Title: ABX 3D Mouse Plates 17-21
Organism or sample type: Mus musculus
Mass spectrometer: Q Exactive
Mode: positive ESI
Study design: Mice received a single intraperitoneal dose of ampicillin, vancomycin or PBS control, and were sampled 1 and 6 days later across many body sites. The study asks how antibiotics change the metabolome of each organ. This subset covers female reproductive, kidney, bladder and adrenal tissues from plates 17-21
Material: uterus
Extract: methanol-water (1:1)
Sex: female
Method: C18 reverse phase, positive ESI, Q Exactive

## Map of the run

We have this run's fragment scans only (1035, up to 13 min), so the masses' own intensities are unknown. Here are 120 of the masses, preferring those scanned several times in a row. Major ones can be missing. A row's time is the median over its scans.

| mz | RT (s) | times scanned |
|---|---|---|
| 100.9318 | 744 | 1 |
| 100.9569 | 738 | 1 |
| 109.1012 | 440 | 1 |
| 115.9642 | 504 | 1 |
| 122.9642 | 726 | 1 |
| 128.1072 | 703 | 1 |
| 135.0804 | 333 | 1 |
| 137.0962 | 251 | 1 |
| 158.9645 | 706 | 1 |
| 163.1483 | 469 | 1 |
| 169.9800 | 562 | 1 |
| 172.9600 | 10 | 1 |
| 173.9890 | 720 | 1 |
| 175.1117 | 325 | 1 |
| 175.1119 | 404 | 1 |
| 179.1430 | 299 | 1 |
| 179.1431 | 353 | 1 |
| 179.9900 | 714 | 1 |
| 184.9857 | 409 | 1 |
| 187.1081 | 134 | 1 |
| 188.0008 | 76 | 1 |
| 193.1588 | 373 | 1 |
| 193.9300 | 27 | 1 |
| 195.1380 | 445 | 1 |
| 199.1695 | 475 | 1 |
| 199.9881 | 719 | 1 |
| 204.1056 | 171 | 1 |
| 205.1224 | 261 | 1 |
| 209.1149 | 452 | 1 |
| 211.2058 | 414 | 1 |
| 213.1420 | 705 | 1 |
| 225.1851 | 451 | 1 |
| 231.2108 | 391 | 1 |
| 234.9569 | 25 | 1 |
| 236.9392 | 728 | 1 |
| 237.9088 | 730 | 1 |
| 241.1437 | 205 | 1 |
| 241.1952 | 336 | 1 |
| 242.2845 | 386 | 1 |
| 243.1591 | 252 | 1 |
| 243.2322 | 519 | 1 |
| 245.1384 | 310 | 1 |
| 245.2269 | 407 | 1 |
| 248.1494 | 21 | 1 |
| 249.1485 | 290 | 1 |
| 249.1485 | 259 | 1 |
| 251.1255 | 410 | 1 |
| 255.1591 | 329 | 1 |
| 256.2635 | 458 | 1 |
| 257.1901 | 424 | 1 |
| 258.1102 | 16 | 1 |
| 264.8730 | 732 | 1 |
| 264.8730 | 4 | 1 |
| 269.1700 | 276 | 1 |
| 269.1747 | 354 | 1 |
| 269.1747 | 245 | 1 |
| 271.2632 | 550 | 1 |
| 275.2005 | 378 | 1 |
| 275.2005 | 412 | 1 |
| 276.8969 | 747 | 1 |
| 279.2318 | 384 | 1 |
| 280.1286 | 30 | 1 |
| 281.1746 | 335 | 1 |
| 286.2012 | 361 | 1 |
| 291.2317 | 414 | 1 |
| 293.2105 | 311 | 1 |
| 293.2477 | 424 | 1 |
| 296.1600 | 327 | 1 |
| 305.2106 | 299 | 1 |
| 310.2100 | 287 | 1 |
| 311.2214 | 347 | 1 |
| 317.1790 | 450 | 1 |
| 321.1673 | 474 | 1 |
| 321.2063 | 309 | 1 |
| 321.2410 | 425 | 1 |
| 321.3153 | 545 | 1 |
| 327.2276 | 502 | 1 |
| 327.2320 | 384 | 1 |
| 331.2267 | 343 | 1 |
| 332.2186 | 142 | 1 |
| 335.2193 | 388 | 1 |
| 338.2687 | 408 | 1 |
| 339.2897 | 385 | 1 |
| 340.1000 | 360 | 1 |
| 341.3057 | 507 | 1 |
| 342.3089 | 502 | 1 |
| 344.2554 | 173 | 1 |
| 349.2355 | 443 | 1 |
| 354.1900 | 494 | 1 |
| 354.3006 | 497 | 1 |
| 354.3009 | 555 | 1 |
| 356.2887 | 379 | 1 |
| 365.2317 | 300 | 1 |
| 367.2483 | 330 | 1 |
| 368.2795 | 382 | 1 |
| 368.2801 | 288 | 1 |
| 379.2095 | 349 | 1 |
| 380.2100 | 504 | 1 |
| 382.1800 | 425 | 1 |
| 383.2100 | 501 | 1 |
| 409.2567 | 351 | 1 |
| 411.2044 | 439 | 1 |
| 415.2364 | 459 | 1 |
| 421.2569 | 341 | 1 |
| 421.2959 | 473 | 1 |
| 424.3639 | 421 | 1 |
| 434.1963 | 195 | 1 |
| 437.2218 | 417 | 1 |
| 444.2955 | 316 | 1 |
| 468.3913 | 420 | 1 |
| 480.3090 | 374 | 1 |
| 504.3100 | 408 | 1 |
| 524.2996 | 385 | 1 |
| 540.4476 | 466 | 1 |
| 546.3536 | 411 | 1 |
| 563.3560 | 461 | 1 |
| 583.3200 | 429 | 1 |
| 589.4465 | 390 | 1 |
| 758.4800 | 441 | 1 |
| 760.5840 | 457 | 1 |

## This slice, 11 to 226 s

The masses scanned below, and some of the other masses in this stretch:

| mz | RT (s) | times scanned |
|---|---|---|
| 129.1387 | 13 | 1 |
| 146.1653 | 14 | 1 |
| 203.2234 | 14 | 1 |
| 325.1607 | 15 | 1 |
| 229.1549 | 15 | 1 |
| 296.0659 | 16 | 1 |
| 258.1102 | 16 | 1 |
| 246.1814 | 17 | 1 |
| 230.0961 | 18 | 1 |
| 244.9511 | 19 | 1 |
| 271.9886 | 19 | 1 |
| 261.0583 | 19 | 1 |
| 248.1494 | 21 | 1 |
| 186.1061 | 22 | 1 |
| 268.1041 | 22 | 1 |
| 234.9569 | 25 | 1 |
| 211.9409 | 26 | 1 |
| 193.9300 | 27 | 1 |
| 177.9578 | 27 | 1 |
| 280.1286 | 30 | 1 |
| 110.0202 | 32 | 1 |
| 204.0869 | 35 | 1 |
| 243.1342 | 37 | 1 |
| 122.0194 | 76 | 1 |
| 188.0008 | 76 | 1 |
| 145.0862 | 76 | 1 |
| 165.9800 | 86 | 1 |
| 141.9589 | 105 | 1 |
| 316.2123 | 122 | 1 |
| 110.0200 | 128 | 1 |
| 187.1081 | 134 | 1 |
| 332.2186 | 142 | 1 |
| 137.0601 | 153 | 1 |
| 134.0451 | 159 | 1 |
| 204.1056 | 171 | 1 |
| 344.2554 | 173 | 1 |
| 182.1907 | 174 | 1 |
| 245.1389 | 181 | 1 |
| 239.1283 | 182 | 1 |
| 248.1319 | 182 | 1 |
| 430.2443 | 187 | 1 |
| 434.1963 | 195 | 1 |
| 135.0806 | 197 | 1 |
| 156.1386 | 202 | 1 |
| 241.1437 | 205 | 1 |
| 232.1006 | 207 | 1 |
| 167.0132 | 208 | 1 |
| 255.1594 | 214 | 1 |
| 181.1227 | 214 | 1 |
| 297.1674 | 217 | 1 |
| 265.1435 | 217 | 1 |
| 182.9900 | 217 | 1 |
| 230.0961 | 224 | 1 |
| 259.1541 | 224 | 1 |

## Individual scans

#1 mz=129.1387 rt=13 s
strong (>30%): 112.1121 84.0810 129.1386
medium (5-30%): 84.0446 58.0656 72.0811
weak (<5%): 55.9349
Composition C7H17N2+; not identified further. May be an in-source fragment.
Peaks:
- 129.1386 = C7H17N2+ (precursor)
- 112.1121 = C7H14N+ loss of NH3
- 84.0810 = C5H10N+ loss of C2H7N
- 72.0811 = C4H10N+ loss of C3H7N
- 58.0656 = C3H8N+ loss of C4H9N

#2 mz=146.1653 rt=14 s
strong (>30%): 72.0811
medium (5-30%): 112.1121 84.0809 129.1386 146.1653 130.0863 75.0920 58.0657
Putatively spermidine (C7H19N3, [M+H]+): NCCCCNCCCN.
Peaks:
- 146.1653 = C7H20N3+ (precursor)
- 129.1386 = C7H17N2+ loss of NH3
- 75.0920 = C3H11N2+ loss of C4H9N
- 72.0811 = C4H10N+ (piece *CCCCN)
- 58.0657 = C3H8N+ loss of C4H12N2

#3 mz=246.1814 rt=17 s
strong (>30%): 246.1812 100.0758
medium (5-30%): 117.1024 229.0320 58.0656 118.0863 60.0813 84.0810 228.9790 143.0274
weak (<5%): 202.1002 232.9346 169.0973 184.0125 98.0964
Composition C11H24N3O3+; not identified further. Class: Carboxylic acids and derivatives.
Peaks:
- 246.1812 = C11H24N3O3+ (precursor)
- 169.0973 = C8H13N2O2+
- 118.0863 = C5H12NO2+
- 117.1024 = C5H13N2O+
- 100.0758 = C5H10NO+
- 98.0964 = C6H12N+
- 84.0810 = C5H10N+
- 60.0813 = C3H10N+
- 58.0656 = C3H8N+
Candidates for C11H24N3O3 [M]+, with the chance of each:
- 0.22 C[N+](C)(C)CC(=O)NCCCCC(N)C(=O)O
- 0.12 C[N+](C)(C)CC(=O)NC(CCCCN)C(=O)O (in silico)
- 0.66 something else

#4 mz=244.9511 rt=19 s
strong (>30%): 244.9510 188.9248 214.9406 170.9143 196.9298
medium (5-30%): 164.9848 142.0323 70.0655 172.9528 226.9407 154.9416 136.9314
Likely inorganic or metal-containing ion.

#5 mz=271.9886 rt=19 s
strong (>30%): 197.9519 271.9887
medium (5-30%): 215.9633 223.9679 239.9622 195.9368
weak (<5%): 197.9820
Likely inorganic or metal-containing ion.

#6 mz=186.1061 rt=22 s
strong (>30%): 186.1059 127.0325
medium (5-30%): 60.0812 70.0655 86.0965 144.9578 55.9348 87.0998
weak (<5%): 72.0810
Composition C8H16N3S+; not identified further. May be an in-source fragment.
Peaks:
- 186.1059 = C8H16N3S+ (precursor)
- 127.0325 = C5H7N2S+ loss of C3H9N
- 86.0965 = C5H12N+
- 72.0810 = C4H10N+
- 70.0655 = C4H8N+
- 60.0812 = C3H10N+

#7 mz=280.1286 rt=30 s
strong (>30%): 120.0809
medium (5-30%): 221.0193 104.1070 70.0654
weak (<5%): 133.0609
[M+H]+ of C13H17N3O4; probably Phe-Gly-Gly, NC(Cc1ccccc1)C(=O)NCC(=O)NCC(=O)O or a near isomer.
Peaks:
- 133.0609 = C4H9N2O3+
- 120.0809 = C8H10N+
- 104.1070 = C5H14NO+
- 70.0654 = C4H8N+

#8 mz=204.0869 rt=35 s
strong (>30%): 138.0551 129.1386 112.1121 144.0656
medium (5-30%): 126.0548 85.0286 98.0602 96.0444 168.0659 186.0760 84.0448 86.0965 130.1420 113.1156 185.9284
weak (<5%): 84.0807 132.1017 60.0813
Composition C8H14NO5+; not identified further.
Peaks:
- 186.0760 = C8H12NO4+ loss of H2O
- 168.0659 = C8H10NO3+ loss of 2 H2O
- 144.0656 = C6H10NO3+ loss of C2H4O2
- 138.0551 = C7H8NO2+
- 132.1017 = C6H14NO2+ loss of C2O3
- 126.0548 = C6H8NO2+ loss of C2H6O3
- 98.0602 = C5H8NO+
- 96.0444 = C5H6NO+
- 86.0965 = C5H12N+
- 85.0286 = C4H5O2+
- 84.0807 = C5H10N+
- 84.0448 = C4H6NO+
- 60.0813 = C3H10N+

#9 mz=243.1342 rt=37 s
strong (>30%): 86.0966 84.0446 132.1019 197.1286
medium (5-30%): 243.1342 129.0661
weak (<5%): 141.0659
Composition C11H19N2O4+; not identified further. Class: Carboxylic acids and derivatives.
Peaks:
- 243.1342 = C11H19N2O4+ (precursor)
- 197.1286 = C10H17N2O2+ loss of CH2O2
- 141.0659 = C6H9N2O2+
- 132.1019 = C6H14NO2+
- 129.0661 = C5H9N2O2+
- 86.0966 = C5H12N+
- 84.0446 = C4H6NO+

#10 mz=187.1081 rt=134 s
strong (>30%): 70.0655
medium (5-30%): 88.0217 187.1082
Likely formula C8H14N2O3 ([M+H]+, ion C8H15N2O3+). Class: Carboxylic acids and derivatives.
Peaks:
- 187.1082 = C8H15N2O3+ (precursor)
- 70.0655 = C4H8N+
Candidates for C8H14N2O3 [M+H]+, with the chance of each:
- 0.41 H-pro-ala-oh, CC(NC(=O)C1CCCN1)C(=O)O
- 0.59 something else

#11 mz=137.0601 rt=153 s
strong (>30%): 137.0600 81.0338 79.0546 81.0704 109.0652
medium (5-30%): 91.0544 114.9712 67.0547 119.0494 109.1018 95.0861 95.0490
Composition C8H9O2+; not identified further.
Peaks:
- 137.0600 = C8H9O2+ (precursor)
- 119.0494 = C8H7O+ loss of H2O
- 109.0652 = C7H9O+ loss of CO
- 95.0490 = C6H7O+ loss of C2H2O
- 91.0544 = C7H7+ loss of CH2O2
- 81.0704 = C6H9+ loss of C2O2
- 81.0338 = C5H5O+ loss of C3H4O
- 79.0546 = C6H7+ loss of C2H2O2
- 67.0547 = C5H7+ loss of C3H2O2

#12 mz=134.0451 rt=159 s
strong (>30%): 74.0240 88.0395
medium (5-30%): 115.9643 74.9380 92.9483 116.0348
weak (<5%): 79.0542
Best structure, with high confidence: Aspartic acid, NC(CC(=O)O)C(=O)O (C4H7NO4, [M+H]+). Class: Carboxylic acids and derivatives.
Peaks:
- 116.0348 = C4H6NO3+ loss of H2O
- 88.0395 = C3H6NO2+ loss of CH2O2
- 74.0240 = C2H4NO2+ loss of C2H4O2
Candidates for C4H7NO4 [M+H]+, with the chance of each:
- 0.92 Aspartic acid, NC(CC(=O)O)C(=O)O
- 0.08 something else

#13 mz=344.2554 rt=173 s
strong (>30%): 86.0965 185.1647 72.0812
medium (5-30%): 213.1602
Likely formula C17H33N3O4 ([M+H]+, ion C17H34N3O4+). Class: Polypeptides.
Peaks:
- 213.1602 = C11H21N2O2+
- 185.1647 = C10H21N2O+
- 86.0965 = C5H12N+
- 72.0812 = C4H10N+
Candidates for C17H33N3O4 [M+H]+, with the chance of each:
- 0.06 Val-Ile-Ile, CCC(C)C(NC(=O)C(NC(=O)C(N)C(C)C)C(C)CC)C(=O)O
- 0.04 Val-Ile-Leu, CCC(C)C(NC(=O)C(N)C(C)C)C(=O)NC(CC(C)C)C(=O)O
- 0.03 Val-Leu-Ile, CCC(C)C(NC(=O)C(CC(C)C)NC(=O)C(N)C(C)C)C(=O)O
- 0.87 something else

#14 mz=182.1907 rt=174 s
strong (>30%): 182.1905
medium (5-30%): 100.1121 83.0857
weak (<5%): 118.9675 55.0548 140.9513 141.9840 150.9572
Composition C12H24N+; not identified further. Class: Organonitrogen compounds.
Peaks:
- 182.1905 = C12H24N+ (precursor)
- 100.1121 = C6H14N+ loss of C6H10
- 83.0857 = C6H11+ loss of C6H13N
- 55.0548 = C4H7+

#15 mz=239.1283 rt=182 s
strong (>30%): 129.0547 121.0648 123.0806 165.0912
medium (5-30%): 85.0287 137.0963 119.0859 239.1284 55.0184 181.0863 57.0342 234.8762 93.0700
Composition C13H19O4+; not identified further.
Peaks:
- 239.1284 = C13H19O4+ (precursor)
- 181.0863 = C10H13O3+ loss of C3H6O
- 165.0912 = C10H13O2+ loss of C3H6O2
- 137.0963 = C9H13O+
- 129.0547 = C6H9O3+
- 123.0806 = C8H11O+
- 121.0648 = C8H9O+
- 119.0859 = C9H11+
- 93.0700 = C7H9+
- 85.0287 = C4H5O2+
- 57.0342 = C3H5O+
- 55.0184 = C3H3O+

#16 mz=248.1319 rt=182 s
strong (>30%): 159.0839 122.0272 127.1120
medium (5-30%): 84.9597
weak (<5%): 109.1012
Likely formula C11H21NO3S ([M+H]+, ion C11H22NO3S+).
Peaks:
- 159.0839 = C8H15OS+ loss of C3H7NO2
- 127.1120 = C8H15O+
- 122.0272 = C3H8NO2S+
- 109.1012 = C8H13+
Candidates for C11H21NO3S [M+H]+, with the chance of each:
- 0.10 CCCCCC(=O)CCSCC(N)C(=O)O (in silico)
- 0.90 something else

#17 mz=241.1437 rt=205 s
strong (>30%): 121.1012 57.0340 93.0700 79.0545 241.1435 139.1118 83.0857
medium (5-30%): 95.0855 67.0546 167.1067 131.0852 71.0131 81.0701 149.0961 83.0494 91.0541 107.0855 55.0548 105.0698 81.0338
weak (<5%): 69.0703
Composition C13H21O4+; not identified further.
Peaks:
- 241.1435 = C13H21O4+ (precursor)
- 167.1067 = C10H15O2+ loss of C3H6O2
- 149.0961 = C10H13O+ loss of C3H8O3
- 139.1118 = C9H15O+
- 131.0852 = C10H11+
- 121.1012 = C9H13+
- 107.0855 = C8H11+
- 105.0698 = C8H9+
- 95.0855 = C7H11+
- 93.0700 = C7H9+
- 91.0541 = C7H7+
- 83.0857 = C6H11+
- 83.0494 = C5H7O+
- 81.0701 = C6H9+
- 81.0338 = C5H5O+
- 79.0545 = C6H7+
- 71.0131 = C3H3O2+
- 69.0703 = C5H9+
- 67.0546 = C5H7+
- 57.0340 = C3H5O+
- 55.0548 = C4H7+

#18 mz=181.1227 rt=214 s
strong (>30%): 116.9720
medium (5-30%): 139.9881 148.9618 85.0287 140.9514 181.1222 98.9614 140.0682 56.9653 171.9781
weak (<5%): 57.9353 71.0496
Best ion formula, uncertain: C11H17O2+. The call may need more than this one scan. Some main peaks are unassigned, so the spectrum may be mixed.

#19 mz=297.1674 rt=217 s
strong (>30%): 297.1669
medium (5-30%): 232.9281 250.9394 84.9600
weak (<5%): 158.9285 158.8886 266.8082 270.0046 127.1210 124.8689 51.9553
Likely inorganic or metal-containing ion.

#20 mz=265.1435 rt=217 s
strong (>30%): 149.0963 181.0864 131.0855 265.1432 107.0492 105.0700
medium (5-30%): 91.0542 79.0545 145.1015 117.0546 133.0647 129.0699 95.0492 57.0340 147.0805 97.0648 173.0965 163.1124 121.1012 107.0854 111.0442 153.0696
Composition C15H21O4+; not identified further.
Peaks:
- 265.1432 = C15H21O4+ (precursor)
- 181.0864 = C10H13O3+ loss of C5H8O
- 173.0965 = C12H13O+ loss of C3H8O3
- 163.1124 = C11H15O+
- 153.0696 = C12H9+
- 149.0963 = C10H13O+
- 147.0805 = C10H11O+
- 145.1015 = C11H13+
- 133.0647 = C9H9O+
- 131.0855 = C10H11+
- 129.0699 = C10H9+
- 121.1012 = C9H13+
- 117.0546 = C5H9O3+
- 111.0442 = C6H7O2+
- 107.0854 = C8H11+
- 107.0492 = C7H7O+
- 105.0700 = C8H9+
- 97.0648 = C6H9O+
- 95.0492 = C6H7O+
- 91.0542 = C7H7+
- 79.0545 = C6H7+
- 57.0340 = C3H5O+

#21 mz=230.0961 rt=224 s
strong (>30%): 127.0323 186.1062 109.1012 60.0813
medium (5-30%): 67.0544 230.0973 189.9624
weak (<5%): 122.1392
Composition C9H16N3O2S+; not identified further. Class: Carboxylic acids and derivatives.
Peaks:
- 230.0973 = C9H16N3O2S+ (precursor)
- 186.1062 = C8H16N3S+ loss of CO2
- 127.0323 = C5H7N2S+
- 109.1012 = C8H13+
- 67.0544 = C5H7+
- 60.0813 = C3H10N+

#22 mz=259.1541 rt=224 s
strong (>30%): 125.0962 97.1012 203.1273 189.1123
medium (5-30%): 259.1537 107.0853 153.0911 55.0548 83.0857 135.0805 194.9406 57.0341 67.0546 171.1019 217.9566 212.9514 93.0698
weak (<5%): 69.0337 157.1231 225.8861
Likely formula C13H22O5 ([M+H]+, ion C13H23O5+).
Peaks:
- 259.1537 = C13H23O5+ (precursor)
- 203.1273 = C10H19O4+ loss of C3H4O
- 189.1123 = C9H17O4+ loss of C4H6O
- 171.1019 = C9H15O3+ loss of C4H8O2
- 157.1231 = C9H17O2+
- 153.0911 = C9H13O2+
- 135.0805 = C9H11O+
- 125.0962 = C8H13O+
- 107.0853 = C8H11+
- 97.1012 = C7H13+
- 93.0698 = C7H9+
- 83.0857 = C6H11+
- 69.0337 = C4H5O+
- 67.0546 = C5H7+
- 57.0341 = C3H5O+
- 55.0548 = C4H7+
Candidates for C13H22O5 [M+H]+, with the chance of each:
- 0.05 COC(=O)CCCCCCCC(=O)OCC1CO1 (in silico)
- 0.04 9-[(3-methyloxiran-2-yl)methoxy]-9-oxononanoic acid, CC1OC1COC(=O)CCCCCCCC(=O)O
- 0.03 10-(oxiran-2-ylmethoxy)-10-oxodecanoic acid, O=C(O)CCCCCCCCC(=O)OCC1CO1
- 0.88 something else

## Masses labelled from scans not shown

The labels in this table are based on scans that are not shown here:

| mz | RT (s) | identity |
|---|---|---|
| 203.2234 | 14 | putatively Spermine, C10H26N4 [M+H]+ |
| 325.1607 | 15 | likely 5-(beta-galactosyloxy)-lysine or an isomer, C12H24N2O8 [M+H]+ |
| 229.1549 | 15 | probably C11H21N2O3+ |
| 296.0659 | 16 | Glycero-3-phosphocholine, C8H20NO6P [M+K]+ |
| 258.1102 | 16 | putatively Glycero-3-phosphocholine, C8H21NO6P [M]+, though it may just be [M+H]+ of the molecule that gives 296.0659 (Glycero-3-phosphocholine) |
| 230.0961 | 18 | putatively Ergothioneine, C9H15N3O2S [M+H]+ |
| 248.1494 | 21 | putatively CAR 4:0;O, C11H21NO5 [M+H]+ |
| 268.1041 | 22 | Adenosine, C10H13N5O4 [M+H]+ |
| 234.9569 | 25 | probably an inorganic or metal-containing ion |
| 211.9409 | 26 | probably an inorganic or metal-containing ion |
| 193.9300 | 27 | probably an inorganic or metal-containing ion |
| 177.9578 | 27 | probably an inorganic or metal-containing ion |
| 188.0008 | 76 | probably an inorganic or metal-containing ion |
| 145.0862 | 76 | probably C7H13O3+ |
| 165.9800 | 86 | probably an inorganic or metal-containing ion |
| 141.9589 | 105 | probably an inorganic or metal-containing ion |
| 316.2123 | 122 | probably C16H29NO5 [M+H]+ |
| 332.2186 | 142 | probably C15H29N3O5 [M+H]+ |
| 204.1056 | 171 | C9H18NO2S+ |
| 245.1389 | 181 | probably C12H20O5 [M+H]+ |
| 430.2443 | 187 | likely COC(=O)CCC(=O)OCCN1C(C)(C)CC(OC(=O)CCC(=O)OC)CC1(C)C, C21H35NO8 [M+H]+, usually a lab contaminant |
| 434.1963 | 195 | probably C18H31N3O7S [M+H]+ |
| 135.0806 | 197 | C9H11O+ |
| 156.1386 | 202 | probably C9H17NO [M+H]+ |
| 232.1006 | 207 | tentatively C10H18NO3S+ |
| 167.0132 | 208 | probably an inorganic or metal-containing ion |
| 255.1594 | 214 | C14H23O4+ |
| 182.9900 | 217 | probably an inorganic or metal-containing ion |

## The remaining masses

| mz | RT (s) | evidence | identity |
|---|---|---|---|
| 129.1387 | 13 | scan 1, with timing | probably [M+H-NH3]+ of the molecule that gives 146.1653 (putatively spermidine) |
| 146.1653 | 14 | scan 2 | putatively spermidine, C7H19N3 [M+H]+ |
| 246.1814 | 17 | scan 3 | C11H24N3O3+ |
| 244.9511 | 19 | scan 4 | probably an inorganic or metal-containing ion |
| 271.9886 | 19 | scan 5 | probably an inorganic or metal-containing ion |
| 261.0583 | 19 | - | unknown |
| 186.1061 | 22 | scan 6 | C8H16N3S+ |
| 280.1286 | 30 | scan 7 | likely Phe-Gly-Gly or an isomer, C13H17N3O4 [M+H]+ |
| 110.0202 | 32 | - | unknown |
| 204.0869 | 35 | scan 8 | C8H14NO5+ |
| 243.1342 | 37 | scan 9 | C11H19N2O4+ |
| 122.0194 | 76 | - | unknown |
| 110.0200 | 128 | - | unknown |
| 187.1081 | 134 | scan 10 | probably C8H14N2O3 [M+H]+ |
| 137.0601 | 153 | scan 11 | C8H9O2+ |
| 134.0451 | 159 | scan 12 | Aspartic acid, C4H7NO4 [M+H]+ |
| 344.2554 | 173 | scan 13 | probably C17H33N3O4 [M+H]+ |
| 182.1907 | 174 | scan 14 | C12H24N+ |
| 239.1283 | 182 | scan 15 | C13H19O4+ |
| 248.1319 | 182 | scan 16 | probably C11H21NO3S [M+H]+ |
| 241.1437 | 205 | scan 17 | C13H21O4+ |
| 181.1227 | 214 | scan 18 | tentatively C11H17O2+ (the spectrum may be mixed) |
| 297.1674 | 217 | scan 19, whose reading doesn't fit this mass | unknown |
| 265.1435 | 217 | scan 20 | C15H21O4+ |
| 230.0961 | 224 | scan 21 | C9H16N3O2S+ |
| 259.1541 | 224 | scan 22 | probably C13H22O5 [M+H]+ |

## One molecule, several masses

- At 14 s, 2 masses probably come from one molecule, putatively spermidine (C7H19N3): 146.1653 [M+H]+ and 129.1387 [M+H-NH3]+.